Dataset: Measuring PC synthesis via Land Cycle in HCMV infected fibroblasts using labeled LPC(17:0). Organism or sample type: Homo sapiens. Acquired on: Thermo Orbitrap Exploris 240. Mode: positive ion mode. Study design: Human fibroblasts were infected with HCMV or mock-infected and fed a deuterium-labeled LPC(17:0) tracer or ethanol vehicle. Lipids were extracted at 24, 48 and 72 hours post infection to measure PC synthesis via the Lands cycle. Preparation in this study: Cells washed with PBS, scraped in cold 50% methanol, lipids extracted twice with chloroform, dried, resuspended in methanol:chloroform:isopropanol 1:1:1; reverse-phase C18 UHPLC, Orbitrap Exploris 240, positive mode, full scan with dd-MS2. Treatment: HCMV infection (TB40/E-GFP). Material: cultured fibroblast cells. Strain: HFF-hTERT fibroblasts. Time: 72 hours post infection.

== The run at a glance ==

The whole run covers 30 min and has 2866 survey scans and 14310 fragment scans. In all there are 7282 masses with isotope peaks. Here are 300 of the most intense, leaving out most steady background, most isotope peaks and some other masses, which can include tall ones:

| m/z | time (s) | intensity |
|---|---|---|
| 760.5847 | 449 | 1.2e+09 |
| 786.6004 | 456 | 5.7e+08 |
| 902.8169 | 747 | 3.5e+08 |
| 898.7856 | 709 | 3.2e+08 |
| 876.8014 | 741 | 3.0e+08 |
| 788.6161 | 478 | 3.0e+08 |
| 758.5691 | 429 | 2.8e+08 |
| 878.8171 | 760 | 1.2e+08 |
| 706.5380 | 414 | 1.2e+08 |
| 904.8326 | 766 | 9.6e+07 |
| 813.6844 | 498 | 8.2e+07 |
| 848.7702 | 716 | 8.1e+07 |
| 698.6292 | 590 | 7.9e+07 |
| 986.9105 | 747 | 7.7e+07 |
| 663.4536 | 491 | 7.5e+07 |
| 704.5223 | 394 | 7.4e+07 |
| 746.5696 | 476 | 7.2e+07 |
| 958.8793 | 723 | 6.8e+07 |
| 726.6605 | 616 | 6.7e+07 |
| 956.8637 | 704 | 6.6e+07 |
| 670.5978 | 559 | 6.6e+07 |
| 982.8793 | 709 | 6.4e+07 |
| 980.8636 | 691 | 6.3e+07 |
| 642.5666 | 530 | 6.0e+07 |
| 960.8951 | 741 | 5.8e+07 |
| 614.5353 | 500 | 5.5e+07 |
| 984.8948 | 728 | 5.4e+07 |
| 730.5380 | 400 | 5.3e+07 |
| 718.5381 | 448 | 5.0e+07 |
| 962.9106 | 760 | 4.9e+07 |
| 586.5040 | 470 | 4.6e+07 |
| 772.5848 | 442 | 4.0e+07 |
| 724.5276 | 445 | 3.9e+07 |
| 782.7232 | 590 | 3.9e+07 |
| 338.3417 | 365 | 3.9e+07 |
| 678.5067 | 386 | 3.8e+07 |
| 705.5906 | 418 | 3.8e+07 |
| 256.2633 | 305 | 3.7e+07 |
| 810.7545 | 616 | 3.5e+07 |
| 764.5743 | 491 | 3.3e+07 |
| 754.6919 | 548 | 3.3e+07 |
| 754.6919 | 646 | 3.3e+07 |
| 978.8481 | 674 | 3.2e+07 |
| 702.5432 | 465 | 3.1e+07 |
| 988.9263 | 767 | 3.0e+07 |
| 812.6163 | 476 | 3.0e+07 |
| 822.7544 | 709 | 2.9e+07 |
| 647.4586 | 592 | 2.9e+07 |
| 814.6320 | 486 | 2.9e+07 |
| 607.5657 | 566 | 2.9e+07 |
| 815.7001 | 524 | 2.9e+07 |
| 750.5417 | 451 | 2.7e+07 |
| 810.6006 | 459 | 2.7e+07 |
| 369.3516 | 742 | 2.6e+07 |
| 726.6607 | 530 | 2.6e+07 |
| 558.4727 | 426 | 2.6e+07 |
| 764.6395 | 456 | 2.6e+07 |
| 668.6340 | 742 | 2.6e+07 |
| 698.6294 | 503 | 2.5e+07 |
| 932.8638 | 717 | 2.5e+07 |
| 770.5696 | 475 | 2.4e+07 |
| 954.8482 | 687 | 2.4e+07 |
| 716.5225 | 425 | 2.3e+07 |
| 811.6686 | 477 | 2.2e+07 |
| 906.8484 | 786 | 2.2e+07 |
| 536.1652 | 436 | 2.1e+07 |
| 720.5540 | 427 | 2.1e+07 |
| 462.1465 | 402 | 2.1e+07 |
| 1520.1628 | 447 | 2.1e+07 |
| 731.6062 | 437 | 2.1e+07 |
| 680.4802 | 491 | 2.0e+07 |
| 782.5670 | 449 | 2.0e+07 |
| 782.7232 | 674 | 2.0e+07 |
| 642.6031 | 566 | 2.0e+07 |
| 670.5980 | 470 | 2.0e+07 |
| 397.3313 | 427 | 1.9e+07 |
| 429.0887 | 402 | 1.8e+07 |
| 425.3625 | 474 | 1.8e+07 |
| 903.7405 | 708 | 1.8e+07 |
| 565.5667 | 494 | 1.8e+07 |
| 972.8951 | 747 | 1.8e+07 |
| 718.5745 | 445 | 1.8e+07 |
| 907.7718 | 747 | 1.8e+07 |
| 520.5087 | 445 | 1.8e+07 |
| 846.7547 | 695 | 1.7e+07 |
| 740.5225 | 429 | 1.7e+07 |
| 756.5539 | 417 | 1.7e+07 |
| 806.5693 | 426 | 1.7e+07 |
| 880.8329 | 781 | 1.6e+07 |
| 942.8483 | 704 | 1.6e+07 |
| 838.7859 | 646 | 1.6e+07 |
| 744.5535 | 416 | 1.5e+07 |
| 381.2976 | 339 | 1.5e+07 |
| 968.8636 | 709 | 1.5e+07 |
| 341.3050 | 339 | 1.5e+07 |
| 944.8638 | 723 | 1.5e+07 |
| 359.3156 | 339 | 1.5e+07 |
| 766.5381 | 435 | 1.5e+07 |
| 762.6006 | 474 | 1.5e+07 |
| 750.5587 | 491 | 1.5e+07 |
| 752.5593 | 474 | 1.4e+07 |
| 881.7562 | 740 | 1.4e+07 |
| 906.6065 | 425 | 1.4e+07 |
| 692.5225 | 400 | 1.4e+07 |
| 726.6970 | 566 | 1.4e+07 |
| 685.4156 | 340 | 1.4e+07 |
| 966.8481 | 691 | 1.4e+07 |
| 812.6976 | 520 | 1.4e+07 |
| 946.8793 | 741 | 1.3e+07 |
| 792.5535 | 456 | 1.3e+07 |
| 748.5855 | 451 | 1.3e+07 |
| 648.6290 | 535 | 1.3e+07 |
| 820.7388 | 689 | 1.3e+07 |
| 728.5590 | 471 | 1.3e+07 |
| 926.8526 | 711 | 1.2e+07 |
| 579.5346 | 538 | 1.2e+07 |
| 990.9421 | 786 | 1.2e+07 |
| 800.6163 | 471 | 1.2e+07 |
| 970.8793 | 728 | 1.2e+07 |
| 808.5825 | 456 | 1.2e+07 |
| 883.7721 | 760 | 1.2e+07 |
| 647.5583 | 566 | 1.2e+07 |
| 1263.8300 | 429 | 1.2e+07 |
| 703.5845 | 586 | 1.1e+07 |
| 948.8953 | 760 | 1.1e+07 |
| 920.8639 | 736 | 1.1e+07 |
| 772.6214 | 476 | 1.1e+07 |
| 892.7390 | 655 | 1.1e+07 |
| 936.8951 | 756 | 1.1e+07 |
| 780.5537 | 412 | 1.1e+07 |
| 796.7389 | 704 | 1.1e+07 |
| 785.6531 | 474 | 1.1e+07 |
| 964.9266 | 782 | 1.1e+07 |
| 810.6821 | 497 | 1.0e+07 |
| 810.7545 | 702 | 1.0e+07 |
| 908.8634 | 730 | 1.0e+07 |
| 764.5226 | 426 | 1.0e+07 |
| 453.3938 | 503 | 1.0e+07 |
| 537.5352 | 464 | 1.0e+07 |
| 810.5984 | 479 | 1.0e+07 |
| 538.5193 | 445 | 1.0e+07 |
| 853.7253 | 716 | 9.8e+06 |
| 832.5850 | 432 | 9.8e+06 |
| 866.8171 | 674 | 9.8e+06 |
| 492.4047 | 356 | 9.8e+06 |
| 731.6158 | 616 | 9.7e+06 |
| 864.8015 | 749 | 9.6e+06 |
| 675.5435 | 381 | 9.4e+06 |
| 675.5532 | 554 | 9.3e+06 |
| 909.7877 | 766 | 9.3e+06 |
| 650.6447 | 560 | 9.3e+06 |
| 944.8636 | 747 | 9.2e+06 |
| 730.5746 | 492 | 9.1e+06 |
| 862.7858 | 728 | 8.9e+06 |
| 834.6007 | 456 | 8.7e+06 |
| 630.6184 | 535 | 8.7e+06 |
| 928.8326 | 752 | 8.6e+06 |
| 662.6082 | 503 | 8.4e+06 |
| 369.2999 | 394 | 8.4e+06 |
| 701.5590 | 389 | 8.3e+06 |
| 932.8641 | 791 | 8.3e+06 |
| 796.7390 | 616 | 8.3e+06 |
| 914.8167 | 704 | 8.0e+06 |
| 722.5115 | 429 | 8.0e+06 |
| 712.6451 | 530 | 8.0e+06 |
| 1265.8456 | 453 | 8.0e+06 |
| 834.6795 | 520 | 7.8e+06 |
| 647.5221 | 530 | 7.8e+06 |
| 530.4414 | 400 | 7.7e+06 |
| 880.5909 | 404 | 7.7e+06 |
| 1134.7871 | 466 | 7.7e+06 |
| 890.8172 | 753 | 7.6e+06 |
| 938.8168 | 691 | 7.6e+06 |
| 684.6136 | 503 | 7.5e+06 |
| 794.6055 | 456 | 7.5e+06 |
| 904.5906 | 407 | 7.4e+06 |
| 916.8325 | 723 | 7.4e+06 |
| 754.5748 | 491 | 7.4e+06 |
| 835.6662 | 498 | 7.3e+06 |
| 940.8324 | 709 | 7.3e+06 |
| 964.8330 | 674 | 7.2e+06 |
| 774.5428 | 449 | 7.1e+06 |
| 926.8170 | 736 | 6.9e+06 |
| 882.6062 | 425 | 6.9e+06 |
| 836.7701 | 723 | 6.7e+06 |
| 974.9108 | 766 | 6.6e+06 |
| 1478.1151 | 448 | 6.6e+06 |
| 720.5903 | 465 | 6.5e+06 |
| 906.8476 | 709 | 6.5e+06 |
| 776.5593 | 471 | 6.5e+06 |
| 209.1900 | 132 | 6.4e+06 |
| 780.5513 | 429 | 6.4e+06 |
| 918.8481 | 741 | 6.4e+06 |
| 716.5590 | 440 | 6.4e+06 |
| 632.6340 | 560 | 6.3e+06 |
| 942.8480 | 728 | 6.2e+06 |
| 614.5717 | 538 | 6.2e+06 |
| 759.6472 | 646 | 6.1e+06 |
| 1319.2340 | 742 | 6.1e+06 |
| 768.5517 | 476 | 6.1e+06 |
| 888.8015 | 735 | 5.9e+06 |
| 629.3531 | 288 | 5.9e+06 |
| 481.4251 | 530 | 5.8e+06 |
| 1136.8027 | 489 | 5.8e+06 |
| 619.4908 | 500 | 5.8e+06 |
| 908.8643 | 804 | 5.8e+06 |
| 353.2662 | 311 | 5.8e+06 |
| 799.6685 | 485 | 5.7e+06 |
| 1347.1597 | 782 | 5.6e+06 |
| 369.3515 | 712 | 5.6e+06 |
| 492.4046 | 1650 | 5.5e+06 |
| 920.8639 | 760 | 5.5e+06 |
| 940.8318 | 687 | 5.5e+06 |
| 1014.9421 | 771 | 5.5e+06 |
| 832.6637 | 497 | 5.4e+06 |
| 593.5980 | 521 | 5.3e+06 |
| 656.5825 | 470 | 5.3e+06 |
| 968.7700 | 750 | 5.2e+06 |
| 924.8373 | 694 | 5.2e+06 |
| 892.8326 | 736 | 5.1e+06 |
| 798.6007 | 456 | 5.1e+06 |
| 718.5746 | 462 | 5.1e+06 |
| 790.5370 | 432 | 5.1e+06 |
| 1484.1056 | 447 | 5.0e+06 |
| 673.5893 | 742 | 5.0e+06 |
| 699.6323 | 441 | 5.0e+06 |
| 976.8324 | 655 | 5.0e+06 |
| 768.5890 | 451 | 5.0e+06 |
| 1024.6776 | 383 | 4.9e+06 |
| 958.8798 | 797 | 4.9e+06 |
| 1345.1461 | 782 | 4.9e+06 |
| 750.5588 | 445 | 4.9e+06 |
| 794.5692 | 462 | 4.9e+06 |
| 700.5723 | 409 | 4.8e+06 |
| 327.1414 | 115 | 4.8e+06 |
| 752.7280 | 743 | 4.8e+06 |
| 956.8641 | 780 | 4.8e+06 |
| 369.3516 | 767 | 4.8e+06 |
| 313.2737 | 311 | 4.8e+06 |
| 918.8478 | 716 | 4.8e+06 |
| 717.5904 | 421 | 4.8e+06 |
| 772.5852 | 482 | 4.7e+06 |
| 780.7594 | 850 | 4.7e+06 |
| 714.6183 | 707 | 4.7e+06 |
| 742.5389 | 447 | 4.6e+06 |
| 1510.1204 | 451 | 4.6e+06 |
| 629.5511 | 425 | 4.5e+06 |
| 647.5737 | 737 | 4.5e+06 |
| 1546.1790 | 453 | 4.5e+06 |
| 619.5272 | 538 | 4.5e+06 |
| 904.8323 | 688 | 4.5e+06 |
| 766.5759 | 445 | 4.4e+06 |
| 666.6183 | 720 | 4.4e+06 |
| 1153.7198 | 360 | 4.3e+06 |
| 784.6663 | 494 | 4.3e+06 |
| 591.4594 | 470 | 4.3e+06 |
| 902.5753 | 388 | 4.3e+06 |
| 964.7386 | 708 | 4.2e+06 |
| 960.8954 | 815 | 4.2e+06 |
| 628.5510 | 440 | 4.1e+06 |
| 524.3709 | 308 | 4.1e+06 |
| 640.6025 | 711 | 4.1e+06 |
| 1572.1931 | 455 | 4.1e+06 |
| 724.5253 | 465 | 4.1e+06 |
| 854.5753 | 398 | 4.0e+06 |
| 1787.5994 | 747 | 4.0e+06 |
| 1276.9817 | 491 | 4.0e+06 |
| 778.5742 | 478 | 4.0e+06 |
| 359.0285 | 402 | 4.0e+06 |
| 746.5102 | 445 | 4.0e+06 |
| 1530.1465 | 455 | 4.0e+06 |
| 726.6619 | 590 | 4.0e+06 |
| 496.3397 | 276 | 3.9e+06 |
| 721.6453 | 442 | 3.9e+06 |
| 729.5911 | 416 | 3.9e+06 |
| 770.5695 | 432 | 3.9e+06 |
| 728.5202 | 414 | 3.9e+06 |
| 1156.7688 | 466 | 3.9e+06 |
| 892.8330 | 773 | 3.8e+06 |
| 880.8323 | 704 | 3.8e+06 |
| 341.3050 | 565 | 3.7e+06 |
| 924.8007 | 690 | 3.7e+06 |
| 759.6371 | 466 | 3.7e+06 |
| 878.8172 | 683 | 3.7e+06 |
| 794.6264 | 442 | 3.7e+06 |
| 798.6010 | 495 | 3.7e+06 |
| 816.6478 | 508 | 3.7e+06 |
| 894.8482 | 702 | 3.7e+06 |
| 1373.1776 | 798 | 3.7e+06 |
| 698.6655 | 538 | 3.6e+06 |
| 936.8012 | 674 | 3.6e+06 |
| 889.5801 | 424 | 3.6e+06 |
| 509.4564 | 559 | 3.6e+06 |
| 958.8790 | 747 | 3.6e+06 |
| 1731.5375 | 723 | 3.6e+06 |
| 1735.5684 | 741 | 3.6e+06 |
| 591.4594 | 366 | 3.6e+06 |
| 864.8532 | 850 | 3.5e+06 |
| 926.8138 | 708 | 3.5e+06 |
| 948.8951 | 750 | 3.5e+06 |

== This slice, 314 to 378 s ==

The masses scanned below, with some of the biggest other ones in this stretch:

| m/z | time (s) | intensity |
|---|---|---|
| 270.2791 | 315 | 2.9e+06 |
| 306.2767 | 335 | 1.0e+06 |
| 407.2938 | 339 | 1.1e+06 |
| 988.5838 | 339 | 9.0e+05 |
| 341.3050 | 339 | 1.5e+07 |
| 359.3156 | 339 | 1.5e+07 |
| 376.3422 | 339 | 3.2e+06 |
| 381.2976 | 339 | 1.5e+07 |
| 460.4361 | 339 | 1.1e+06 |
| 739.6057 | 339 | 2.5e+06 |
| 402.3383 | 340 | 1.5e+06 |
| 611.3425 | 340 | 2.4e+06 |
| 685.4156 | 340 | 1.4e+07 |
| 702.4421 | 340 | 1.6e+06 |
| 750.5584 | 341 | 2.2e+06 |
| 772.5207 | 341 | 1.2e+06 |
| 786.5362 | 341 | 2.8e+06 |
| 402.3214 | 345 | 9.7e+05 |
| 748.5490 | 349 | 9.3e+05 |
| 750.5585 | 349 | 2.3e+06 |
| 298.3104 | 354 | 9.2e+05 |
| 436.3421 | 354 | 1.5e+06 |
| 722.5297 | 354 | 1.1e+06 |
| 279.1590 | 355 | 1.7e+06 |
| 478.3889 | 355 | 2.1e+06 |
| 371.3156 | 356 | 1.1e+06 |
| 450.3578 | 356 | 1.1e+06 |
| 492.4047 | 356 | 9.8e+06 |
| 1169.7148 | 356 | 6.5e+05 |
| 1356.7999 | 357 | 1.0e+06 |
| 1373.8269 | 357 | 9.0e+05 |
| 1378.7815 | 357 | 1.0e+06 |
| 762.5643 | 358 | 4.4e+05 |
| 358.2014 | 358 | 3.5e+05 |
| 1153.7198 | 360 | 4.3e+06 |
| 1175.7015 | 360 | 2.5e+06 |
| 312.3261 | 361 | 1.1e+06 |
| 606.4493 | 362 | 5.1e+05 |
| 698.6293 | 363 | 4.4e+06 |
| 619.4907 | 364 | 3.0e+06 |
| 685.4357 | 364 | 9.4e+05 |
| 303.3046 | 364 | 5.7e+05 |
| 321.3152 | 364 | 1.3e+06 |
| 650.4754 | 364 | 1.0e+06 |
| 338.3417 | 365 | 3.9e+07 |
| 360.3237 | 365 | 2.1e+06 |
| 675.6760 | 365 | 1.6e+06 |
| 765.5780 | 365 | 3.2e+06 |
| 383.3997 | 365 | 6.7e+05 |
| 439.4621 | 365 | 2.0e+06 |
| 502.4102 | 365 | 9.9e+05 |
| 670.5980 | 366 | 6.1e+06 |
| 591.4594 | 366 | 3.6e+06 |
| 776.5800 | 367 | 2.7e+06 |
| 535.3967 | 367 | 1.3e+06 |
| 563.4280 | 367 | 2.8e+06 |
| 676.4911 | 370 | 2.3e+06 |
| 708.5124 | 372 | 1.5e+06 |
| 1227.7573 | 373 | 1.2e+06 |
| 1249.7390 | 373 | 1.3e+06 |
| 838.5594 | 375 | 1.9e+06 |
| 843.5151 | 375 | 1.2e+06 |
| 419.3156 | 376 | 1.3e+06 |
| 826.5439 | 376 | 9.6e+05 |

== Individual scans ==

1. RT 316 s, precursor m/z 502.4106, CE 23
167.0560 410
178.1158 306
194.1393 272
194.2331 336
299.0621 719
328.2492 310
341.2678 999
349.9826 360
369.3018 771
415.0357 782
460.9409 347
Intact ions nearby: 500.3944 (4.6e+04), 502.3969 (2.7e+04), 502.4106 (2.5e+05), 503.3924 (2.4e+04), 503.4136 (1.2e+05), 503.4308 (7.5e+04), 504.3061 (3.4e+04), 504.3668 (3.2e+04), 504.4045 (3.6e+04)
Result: Composition C28H56NO6+; not identified further. This scan alone may not settle the call.

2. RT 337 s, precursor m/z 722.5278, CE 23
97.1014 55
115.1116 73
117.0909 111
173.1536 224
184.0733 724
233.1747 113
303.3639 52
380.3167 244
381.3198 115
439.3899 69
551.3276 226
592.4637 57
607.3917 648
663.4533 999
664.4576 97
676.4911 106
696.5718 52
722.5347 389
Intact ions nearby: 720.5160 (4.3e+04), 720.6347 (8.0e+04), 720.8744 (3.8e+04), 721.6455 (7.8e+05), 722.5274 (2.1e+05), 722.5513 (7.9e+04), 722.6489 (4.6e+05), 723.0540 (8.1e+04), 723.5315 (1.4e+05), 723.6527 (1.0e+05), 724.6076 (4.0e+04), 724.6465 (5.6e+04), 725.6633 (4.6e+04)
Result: Neutral losses: C3H9N to 663.4533. The spectrum may be mixed.

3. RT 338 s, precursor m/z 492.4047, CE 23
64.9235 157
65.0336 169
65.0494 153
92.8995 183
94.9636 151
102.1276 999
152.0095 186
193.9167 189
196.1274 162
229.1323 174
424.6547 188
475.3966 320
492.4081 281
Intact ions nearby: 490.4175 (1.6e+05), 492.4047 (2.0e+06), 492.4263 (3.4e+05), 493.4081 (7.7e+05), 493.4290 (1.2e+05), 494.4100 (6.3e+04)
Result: Ion formula probably C30H54NO4+. This scan alone may not settle the call.

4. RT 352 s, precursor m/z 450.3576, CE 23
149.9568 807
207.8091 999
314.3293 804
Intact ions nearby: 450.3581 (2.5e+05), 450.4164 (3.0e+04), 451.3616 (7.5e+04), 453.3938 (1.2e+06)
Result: Ion formula probably C27H48NO4+. This scan alone may not settle the call.

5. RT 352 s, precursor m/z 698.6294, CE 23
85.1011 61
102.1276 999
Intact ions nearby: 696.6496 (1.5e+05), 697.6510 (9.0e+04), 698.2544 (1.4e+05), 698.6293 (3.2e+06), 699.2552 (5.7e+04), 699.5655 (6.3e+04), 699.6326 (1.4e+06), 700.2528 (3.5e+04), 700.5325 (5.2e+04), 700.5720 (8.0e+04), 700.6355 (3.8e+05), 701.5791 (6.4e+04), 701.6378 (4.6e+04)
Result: The ion is best explained as C42H84NO6+.
Peaks:
- 85.1011: C6H13+

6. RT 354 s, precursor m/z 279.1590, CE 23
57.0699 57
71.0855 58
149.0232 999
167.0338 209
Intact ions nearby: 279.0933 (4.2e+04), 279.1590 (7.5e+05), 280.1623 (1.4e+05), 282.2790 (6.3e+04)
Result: Tentatively MEHP, CCCCC(CC)COC(=O)c1ccccc1C(=O)O or a related isomer (C16H22O4, [M+H]+). Estimated probability 0.67. Class: Benzene and substituted derivatives.
Candidates for C16H22O4 [M+H]+, with the chance of each:
- MEHP, CCCCC(CC)COC(=O)c1ccccc1C(=O)O 0.33
- Octyl hydrogen phthalate, CCCCCCCCOC(=O)c1ccccc1C(=O)O 0.04
- other 0.63
Peaks:
- 57.0699: C4H9+
- 71.0855: C5H11+
- 149.0232: C8H5O3+ loss of C8H18O
- 167.0338: C8H7O4+ loss of C8H16

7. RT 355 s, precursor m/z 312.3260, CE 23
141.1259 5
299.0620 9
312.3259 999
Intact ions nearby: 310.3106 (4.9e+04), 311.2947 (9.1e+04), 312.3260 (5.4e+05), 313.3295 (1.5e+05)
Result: Ion formula probably C20H42NO+. This scan alone may not settle the call.

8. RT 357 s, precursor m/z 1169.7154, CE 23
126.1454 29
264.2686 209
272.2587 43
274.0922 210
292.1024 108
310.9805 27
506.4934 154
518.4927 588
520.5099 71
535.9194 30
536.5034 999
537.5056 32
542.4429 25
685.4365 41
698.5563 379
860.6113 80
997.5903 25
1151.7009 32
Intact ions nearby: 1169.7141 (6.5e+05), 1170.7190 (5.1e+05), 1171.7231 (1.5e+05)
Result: Ion formula probably C57H105N2O22+. Estimated probability 0.89. Class: Sphingolipids.
Peaks:
- 264.2686: C18H34N+
- 272.2587: C16H34NO2+
- 274.0922: C11H16NO7+
- 292.1024: C11H18NO8+
- 506.4934: C33H64NO2+
- 518.4927: C34H64NO2+
- 685.4365: C33H65O14+
- 698.5563: C40H76NO8+
- 860.6113: C46H86NO13+

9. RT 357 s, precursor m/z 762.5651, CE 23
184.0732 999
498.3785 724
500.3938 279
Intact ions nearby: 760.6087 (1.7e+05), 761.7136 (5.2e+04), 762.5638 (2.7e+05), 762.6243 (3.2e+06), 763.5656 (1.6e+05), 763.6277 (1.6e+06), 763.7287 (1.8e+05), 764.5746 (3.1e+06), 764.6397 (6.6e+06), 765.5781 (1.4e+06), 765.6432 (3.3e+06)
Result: Likely the lipid PS O-35:1 (C41H80NO9P, [M+H]+). Estimated probability 0.72. The spectrum may be mixed.
Peaks:
- 184.0732: C5H15NO4P+
- 498.3785: C28H52NO6+
- 500.3938: C28H54NO6+

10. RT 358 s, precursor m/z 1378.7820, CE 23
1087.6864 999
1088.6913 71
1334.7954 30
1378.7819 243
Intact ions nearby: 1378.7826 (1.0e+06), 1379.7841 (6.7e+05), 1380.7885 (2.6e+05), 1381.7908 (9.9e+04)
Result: C65H117N3NaO26+; most likely C65H117N3O26 as [M+Na]+. No structure assigned. Estimated probability 0.84.
Candidates for C65H117N3O26 [M+Na]+, with the chance of each:
- GM2 d18:1/16:0, CCCCCCCCCCCCCC=CC(O)C(COC1OC(CO)C(OC2OC(CO)C(OC3OC(CO)C(O)C(O)C3NC(C)=O)C(OC3(C(=O)O)CC(O)C(NC(C)=O)C(C(O)C(O)CO)O3)C2O)C(O)C1O)NC(=O)CCCCCCCCCCCCCCC 0.45
- GM2 d20:0/14:1, CCCCC=CCCCCCCCC(=O)NC(COC1OC(CO)C(OC2OC(CO)C(OC3OC(CO)C(O)C(O)C3NC(C)=O)C(OC3(C(=O)O)CC(O)C(NC(C)=O)C(C(O)C(O)CO)O3)C2O)C(O)C1O)C(O)CCCCCCCCCCCCCCCCC 0.15
- CCCCCCCCCCCCCC=CC(O)C(COC1OC(CO)C(OC2OC(CO)C(OC3OC(COC4(C(=O)O)CC(O)C(NC(C)=O)C(C(O)C(O)CO)O4)C(O)C(O)C3NC(C)=O)C(O)C2O)C(O)C1O)NC(=O)CCCCCCCCCCCCCCC 0.06
- other 0.34

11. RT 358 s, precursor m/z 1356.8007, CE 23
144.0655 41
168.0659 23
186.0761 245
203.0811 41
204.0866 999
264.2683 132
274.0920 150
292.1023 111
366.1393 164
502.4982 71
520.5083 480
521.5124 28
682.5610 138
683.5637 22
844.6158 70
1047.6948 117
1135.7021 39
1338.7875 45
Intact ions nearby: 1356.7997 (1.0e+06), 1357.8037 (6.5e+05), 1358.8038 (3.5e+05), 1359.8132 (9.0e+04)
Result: Elutes with scan 10, and the two masses fit one molecule, C65H117N3O26, as [M+Na]+ there and [M+H]+ here. That would make the ion C65H118N3O26+.
Candidates for C65H117N3O26 [M+H]+, with the chance of each:
- GM2 d18:1/16:0, CCCCCCCCCCCCCC=CC(O)C(COC1OC(CO)C(OC2OC(CO)C(OC3OC(CO)C(O)C(O)C3NC(C)=O)C(OC3(C(=O)O)CC(O)C(NC(C)=O)C(C(O)C(O)CO)O3)C2O)C(O)C1O)NC(=O)CCCCCCCCCCCCCCC 0.47
- GM2 d20:1/14:0, CCCCCCCCCCCCCCCC=CC(O)C(COC1OC(CO)C(OC2OC(CO)C(OC3OC(CO)C(O)C(O)C3NC(C)=O)C(OC3(C(=O)O)CC(O)C(NC(C)=O)C(C(O)C(O)CO)O3)C2O)C(O)C1O)NC(=O)CCCCCCCCCCCCC 0.04
- CCCCCCCCCCCCCC=CC(O)C(COC1OC(CO)C(OC2OC(CO)C(OC3OC(COC4(C(=O)O)CC(O)C(NC(C)=O)C(C(O)C(O)CO)O4)C(O)C(O)C3NC(C)=O)C(O)C2O)C(O)C1O)NC(=O)CCCCCCCCCCCCCCC 0.04
- other 0.45
Peaks:
- 144.0655: C6H10NO3+
- 186.0761: C8H12NO4+
- 203.0811: C11H11N2O2+
- 204.0866: C8H14NO5+
- 264.2683: C18H34N+
- 274.0920: C11H16NO7+
- 292.1023: C11H18NO8+
- 366.1393: C14H24NO10+
- 502.4982: C34H64NO+
- 844.6158: C46H86NO12+
- 1047.6948: C54H99N2O17+
- 1338.7875: C65H116N3O25+ loss of H2O

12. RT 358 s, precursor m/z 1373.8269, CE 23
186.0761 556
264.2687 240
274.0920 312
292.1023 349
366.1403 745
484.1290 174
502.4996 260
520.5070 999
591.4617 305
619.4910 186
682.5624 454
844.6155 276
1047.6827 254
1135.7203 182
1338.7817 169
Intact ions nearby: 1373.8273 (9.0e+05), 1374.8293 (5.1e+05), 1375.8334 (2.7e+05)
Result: Elutes with scan 10, and the two masses fit one molecule, C65H117N3O26, as [M+Na]+ there and [M+NH4]+ here. So this ion is probably C65H121N4O26+.
Peaks:
- 186.0761: C8H12NO4+
- 264.2687: C18H34N+
- 274.0920: C11H16NO7+
- 292.1023: C11H18NO8+
- 1047.6827: C55H99O18+

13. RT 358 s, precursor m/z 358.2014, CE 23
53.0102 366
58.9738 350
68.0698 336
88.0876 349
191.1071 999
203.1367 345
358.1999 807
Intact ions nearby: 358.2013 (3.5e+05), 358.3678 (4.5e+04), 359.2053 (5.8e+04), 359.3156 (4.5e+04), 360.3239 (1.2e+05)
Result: Ion formula probably C21H28NO4+.

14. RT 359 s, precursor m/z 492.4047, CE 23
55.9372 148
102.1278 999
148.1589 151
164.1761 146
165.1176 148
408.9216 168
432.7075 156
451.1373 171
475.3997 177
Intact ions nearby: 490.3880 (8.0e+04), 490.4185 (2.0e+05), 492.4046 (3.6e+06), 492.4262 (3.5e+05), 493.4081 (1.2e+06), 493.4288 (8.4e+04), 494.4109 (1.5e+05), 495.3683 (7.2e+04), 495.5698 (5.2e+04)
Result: Ion formula probably C30H54NO4+.

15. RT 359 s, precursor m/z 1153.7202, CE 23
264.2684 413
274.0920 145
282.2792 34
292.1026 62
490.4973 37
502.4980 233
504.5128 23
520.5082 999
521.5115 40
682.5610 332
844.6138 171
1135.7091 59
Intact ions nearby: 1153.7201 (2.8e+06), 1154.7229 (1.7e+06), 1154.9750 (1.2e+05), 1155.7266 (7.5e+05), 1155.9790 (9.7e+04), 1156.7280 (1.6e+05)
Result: Composition C57H105N2O21+; not identified further. Estimated probability 0.99. Class: Sphingolipids.
Peaks:
- 264.2684: C18H34N+
- 274.0920: C11H16NO7+
- 292.1026: C11H18NO8+
- 502.4980: C34H64NO+
- 682.5610: C40H76NO7+
- 844.6138: C46H86NO12+
- 1135.7091: C57H103N2O20+ loss of H2O

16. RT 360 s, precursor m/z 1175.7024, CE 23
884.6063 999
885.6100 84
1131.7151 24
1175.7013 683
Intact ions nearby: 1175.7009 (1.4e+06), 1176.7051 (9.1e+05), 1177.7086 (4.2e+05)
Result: Tentatively CCCCCCCCCCC=CC(O)C(COC1OC(CO)C(OC2OC(CO)C(O)C(OC3(C(=O)O)CC(O)C(NC(C)=O)C(C(O)C(O)CO)O3)C2O)C(O)C1O)NC(=O)CCCCCCCCCCCCCCCCCC or a related isomer (C57H104N2O21, [M+Na]+). Estimated probability 0.52. Class: Sphingolipids.

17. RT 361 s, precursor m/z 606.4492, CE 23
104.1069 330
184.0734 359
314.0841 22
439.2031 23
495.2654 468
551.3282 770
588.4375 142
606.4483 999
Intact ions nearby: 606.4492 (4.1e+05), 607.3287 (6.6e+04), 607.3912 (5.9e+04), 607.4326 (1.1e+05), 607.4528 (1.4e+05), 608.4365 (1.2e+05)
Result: Level 3: LPC 24:1 | C32H64NO7P | [M+H]+. The chain is known only by its carbons and double bonds.
Peaks:
- 104.1069: C5H14NO+
- 184.0734: C5H15NO4P+
- 588.4375: C32H63NO6P+ loss of H2O
- 606.4483: C32H65NO7P+ precursor

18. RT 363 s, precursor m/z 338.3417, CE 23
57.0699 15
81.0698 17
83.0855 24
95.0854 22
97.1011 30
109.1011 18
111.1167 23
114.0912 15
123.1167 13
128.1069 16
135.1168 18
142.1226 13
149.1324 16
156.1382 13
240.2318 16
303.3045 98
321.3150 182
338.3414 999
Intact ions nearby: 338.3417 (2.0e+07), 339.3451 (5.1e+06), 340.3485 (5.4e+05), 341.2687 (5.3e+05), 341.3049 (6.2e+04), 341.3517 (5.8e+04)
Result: Composition C22H44NO+; not identified further. Estimated probability 1.00. Class: Fatty Acyls.
Peaks:
- 57.0699: C4H9+
- 81.0698: C6H9+
- 83.0855: C6H11+
- 95.0854: C7H11+
- 97.1011: C7H13+
- 109.1011: C8H13+
- 111.1167: C8H15+
- 114.0912: C6H12NO+
- 123.1167: C9H15+
- 128.1069: C7H14NO+
- 135.1168: C10H15+
- 142.1226: C8H16NO+ loss of C14H28
- 149.1324: C11H17+
- 156.1382: C9H18NO+ loss of C13H26
- 240.2318: C15H30NO+ loss of C7H14
- 303.3045: C22H39+ loss of H2O + NH3
- 321.3150: C22H41O+ loss of NH3
- 338.3414: C22H44NO+ precursor

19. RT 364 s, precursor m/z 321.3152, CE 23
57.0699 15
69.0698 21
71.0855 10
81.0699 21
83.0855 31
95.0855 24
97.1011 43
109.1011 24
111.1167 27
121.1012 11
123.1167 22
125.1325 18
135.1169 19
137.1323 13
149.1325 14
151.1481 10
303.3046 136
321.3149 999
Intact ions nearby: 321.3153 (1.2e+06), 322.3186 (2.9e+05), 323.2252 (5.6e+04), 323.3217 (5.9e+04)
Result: Appears at about the same time as scan 18, and together they fit one molecule, C22H43NO, as [M+H]+ there and [M+H-NH3]+ here. That would make the ion C22H41O+.
Peaks:
- 57.0699: C4H9+
- 69.0698: C5H9+
- 71.0855: C5H11+
- 81.0699: C6H9+
- 83.0855: C6H11+
- 95.0855: C7H11+
- 97.1011: C7H13+
- 109.1011: C8H13+
- 111.1167: C8H15+
- 121.1012: C9H13+
- 123.1167: C9H15+ loss of C13H26O
- 125.1325: C9H17+ loss of C13H24O
- 135.1169: C10H15+ loss of C12H26O
- 137.1323: C10H17+ loss of C12H24O
- 149.1325: C11H17+ loss of C11H24O
- 151.1481: C11H19+ loss of C11H22O
- 303.3046: C22H39+ loss of H2O
- 321.3149: C22H41O+ precursor

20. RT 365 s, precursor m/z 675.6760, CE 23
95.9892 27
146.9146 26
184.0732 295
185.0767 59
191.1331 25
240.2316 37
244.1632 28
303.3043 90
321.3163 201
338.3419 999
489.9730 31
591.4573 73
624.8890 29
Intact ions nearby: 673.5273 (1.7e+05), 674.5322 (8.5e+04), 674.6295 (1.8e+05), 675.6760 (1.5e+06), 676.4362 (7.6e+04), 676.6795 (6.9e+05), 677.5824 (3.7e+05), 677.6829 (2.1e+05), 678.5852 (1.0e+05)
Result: Appears at about the same time as scan 18, and the two masses fit one molecule, C22H43NO, as [M+H]+ there and [2M+H]+ here. Lipid FA 22:1 amide (C22H43NO, [2M+H]+); chains and positions are not fixed. This ion alone may not settle the call. Estimated probability 0.93.
Peaks:
- 303.3043: C22H39+
- 338.3419: C22H44NO+

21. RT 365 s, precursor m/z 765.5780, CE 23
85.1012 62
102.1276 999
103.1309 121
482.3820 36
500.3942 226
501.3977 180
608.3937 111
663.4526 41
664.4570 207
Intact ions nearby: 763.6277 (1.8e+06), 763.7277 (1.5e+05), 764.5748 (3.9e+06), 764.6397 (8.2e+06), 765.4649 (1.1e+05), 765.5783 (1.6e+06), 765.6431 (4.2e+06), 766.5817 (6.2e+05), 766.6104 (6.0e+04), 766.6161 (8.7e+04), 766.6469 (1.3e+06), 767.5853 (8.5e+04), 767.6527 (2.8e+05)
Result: Unknown. The spectrum may be mixed.

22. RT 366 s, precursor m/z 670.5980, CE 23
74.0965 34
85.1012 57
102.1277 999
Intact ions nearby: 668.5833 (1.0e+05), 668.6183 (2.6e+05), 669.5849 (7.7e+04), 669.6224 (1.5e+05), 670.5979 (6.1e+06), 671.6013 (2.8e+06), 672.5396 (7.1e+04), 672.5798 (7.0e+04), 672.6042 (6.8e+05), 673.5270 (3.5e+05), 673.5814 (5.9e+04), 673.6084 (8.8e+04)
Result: Ion formula probably C40H80NO6+. Estimated probability 0.74.
Peaks:
- 85.1012: C6H13+
- 102.1277: C6H16N+

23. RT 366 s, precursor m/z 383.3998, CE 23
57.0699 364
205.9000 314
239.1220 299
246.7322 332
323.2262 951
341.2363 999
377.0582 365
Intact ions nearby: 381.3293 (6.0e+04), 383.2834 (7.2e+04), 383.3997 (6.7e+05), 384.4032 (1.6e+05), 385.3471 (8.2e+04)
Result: Ion formula probably C24H51N2O+. This ion alone may not settle the call. Some main peaks are unassigned, so the spectrum may be mixed.

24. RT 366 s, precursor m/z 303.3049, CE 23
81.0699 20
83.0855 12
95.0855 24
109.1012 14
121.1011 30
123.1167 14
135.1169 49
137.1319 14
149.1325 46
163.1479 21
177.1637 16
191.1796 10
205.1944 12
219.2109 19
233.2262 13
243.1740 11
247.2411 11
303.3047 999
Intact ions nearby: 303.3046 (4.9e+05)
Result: Comes out with scan 18, which has this ion among its fragments, so it may be a piece broken off in the ion source. From this scan alone: Composition C22H39+; not identified further. May be an in-source fragment. Estimated probability 1.00.
Peaks:
- 81.0699: C6H9+
- 83.0855: C6H11+
- 95.0855: C7H11+
- 109.1012: C8H13+ loss of C14H26
- 121.1011: C9H13+ loss of C13H26
- 123.1167: C9H15+ loss of C13H24
- 135.1169: C10H15+ loss of C12H24
- 137.1319: C10H17+ loss of C12H22
- 149.1325: C11H17+ loss of C11H22
- 163.1479: C12H19+ loss of C10H20
- 177.1637: C13H21+ loss of C9H18
- 191.1796: C14H23+ loss of C8H16
- 205.1944: C15H25+ loss of C7H14
- 219.2109: C16H27+ loss of C6H12
- 233.2262: C17H29+ loss of C5H10
- 247.2411: C18H31+ loss of C4H8
- 303.3047: C22H39+ precursor

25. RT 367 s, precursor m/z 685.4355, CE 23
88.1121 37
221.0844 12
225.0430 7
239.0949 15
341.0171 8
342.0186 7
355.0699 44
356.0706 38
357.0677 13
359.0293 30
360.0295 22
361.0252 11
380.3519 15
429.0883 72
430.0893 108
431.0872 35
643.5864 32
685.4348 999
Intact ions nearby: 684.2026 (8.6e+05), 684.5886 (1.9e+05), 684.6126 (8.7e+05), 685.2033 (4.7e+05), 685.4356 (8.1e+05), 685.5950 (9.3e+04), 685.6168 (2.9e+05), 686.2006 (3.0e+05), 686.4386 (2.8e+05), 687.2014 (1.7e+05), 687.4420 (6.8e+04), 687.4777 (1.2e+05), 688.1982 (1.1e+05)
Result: Reads as siloxane background ion. Estimated probability 0.95. The spectrum may be mixed.

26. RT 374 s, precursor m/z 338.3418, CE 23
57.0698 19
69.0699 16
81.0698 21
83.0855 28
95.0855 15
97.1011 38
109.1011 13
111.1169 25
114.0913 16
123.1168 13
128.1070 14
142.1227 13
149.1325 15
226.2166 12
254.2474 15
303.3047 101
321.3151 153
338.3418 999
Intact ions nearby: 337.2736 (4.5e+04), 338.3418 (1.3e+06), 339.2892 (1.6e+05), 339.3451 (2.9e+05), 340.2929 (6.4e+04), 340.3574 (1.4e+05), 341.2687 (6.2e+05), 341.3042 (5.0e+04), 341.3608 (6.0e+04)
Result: Comes out with scan 20, and the two masses fit one molecule, C22H43NO, as [2M+H]+ there and [M+H]+ here. The ion is then C22H44NO+.
Peaks:
- 57.0698: C4H9+
- 69.0699: C5H9+
- 81.0698: C6H9+
- 83.0855: C6H11+
- 95.0855: C7H11+
- 97.1011: C7H13+
- 109.1011: C8H13+
- 111.1169: C8H15+
- 114.0913: C6H12NO+
- 123.1168: C9H15+
- 128.1070: C7H14NO+
- 142.1227: C8H16NO+ loss of C14H28
- 149.1325: C11H17+
- 226.2166: C14H28NO+ loss of C8H16
- 254.2474: C16H32NO+ loss of C6H12
- 303.3047: C22H39+ loss of H2O + NH3
- 321.3151: C22H41O+ loss of NH3
- 338.3418: C22H44NO+ precursor

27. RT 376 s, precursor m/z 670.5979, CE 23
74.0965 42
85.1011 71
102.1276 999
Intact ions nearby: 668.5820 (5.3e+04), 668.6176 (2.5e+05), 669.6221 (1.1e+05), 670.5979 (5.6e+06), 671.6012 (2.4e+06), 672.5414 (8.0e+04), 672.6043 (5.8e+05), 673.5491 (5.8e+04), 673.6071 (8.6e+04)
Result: Ion formula probably C40H80NO6+. Estimated probability 0.51.
Peaks:
- 74.0965: C4H12N+
- 85.1011: C6H13+
- 102.1276: C6H16N+

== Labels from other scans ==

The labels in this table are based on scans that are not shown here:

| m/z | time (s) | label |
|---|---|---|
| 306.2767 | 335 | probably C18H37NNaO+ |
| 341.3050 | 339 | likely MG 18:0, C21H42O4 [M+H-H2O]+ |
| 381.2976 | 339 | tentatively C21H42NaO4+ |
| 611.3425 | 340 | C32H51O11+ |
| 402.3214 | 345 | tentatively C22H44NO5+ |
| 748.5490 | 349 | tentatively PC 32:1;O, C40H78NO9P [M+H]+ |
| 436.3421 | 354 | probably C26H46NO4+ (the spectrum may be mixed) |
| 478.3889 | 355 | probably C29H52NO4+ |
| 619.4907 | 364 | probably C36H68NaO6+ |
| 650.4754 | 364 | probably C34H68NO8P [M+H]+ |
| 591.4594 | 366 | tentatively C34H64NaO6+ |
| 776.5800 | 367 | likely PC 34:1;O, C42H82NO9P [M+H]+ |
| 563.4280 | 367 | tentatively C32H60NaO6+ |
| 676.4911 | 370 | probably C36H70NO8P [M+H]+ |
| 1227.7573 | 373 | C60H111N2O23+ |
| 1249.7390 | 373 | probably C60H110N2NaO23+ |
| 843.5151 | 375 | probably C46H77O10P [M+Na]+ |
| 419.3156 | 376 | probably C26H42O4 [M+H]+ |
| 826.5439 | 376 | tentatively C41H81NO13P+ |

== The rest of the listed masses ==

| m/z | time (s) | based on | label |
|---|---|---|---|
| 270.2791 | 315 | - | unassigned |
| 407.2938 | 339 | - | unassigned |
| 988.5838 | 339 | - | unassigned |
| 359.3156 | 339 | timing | probably [M+H]+ of the molecule that gives 381.2976 (tentatively C21H42O4) |
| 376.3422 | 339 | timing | probably [M+NH4]+ of the molecule that gives 381.2976 (tentatively C21H42O4) |
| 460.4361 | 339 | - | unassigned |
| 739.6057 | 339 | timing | probably [2M+Na]+ of the molecule that gives 341.3050 (likely MG 18:0) |
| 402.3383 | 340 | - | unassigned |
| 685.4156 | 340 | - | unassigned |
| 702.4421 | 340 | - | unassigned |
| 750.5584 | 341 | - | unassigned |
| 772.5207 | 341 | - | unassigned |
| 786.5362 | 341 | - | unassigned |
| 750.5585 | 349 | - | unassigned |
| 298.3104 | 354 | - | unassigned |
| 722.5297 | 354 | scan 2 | unassigned |
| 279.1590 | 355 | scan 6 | tentatively MEHP or an isomer, C16H22O4 [M+H]+, usually a lab contaminant |
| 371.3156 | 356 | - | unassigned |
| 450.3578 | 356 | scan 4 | tentatively C27H48NO4+ |
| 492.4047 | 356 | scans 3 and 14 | tentatively C30H54NO4+ |
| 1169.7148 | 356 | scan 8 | tentatively C57H105N2O22+ |
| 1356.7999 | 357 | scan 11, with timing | probably [M+H]+ of the molecule that gives 1378.7815 (C65H117N3O26) |
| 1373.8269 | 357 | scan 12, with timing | probably [M+NH4]+ of the molecule that gives 1378.7815 (C65H117N3O26) |
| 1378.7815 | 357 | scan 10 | probably C65H117N3O26 [M+Na]+ |
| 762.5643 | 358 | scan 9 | likely PS O-35:1, C41H80NO9P [M+H]+ (the spectrum may be mixed) |
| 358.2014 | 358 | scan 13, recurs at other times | tentatively C21H28NO4+ (perhaps background, or a peak's tail) |
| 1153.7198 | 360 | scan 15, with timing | probably [M+H]+ of the molecule that gives 1175.7015 (C57H104N2O21) |
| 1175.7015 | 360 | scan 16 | tentatively CCCCCCCCCCC=CC(O)C(COC1OC(CO)C(OC2OC(CO)C(O)C(OC3(C(=O)O)CC(O)C(NC(C)=O)C(C(O)C(O)CO)O3)C2O)C(O)C1O)NC(=O)CCCCCCCCCCCCCCCCCC or an isomer, C57H104N2O21 [M+Na]+ |
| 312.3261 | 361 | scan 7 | tentatively C20H42NO+ |
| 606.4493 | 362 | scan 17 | LPC 24:1, C32H64NO7P [M+H]+ |
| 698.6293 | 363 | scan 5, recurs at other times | C42H84NO6+ (perhaps background, or a peak's tail) |
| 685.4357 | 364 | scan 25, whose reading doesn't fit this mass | unassigned |
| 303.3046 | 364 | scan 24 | C22H39+ |
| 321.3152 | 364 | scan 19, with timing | probably [M+H-NH3]+ of the molecule that gives 675.6760 (likely FA 22:1 amide), usually a lab contaminant |
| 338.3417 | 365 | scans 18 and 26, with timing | probably [M+H]+ of the molecule that gives 675.6760 (likely FA 22:1 amide), usually a lab contaminant |
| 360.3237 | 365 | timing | probably [M+Na]+ of the molecule that gives 675.6760 (likely FA 22:1 amide), usually a lab contaminant |
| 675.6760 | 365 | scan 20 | likely FA 22:1 amide, C22H43NO [2M+H]+, usually a lab contaminant |
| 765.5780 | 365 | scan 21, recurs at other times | unassigned (perhaps background, or a peak's tail) |
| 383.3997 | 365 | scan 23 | tentatively C24H51N2O+ (the spectrum may be mixed) |
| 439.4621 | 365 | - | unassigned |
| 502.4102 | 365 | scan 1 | probably C28H56NO6+ |
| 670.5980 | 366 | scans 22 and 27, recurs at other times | tentatively C40H80NO6+ (perhaps background, or a peak's tail) |
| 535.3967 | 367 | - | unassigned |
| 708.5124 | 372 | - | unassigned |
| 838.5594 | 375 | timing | probably [M+NH4]+ of the molecule that gives 843.5151 (C46H77O10P) |

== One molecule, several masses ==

- At 339 s, 2 masses probably come from one molecule, likely MG 18:0 (C21H42O4): 341.3050 [M+H-H2O]+ and 739.6057 [2M+Na]+.
- At 339 s, 3 masses probably come from one molecule, C21H42O4: 381.2976 [M+Na]+, 359.3156 [M+H]+ and 376.3422 [M+NH4]+.
- At 357 s, 3 masses probably come from one molecule, C65H117N3O26: 1378.7815 [M+Na]+, 1356.7999 [M+H]+ and 1373.8269 [M+NH4]+.
- At 360 s, 2 masses probably come from one molecule, tentatively CCCCCCCCCCC=CC(O)C(COC1OC(CO)C(OC2OC(CO)C(O)C(OC3(C(=O)O)CC(O)C(NC(C)=O)C(C(O)C(O)CO)O3)C2O)C(O)C1O)NC(=O)CCCCCCCCCCCCCCCCCC or an isomer (C57H104N2O21): 1175.7015 [M+Na]+ and 1153.7198 [M+H]+.
- At 365 s, 4 masses probably come from one molecule, likely FA 22:1 amide (C22H43NO), usually a lab contaminant: 675.6760 [2M+H]+, 338.3417 [M+H]+, 360.3237 [M+Na]+ and 321.3152 [M+H-NH3]+.
- At 375 s, 2 masses probably come from one molecule, C46H77O10P: 843.5151 [M+Na]+ and 838.5594 [M+NH4]+.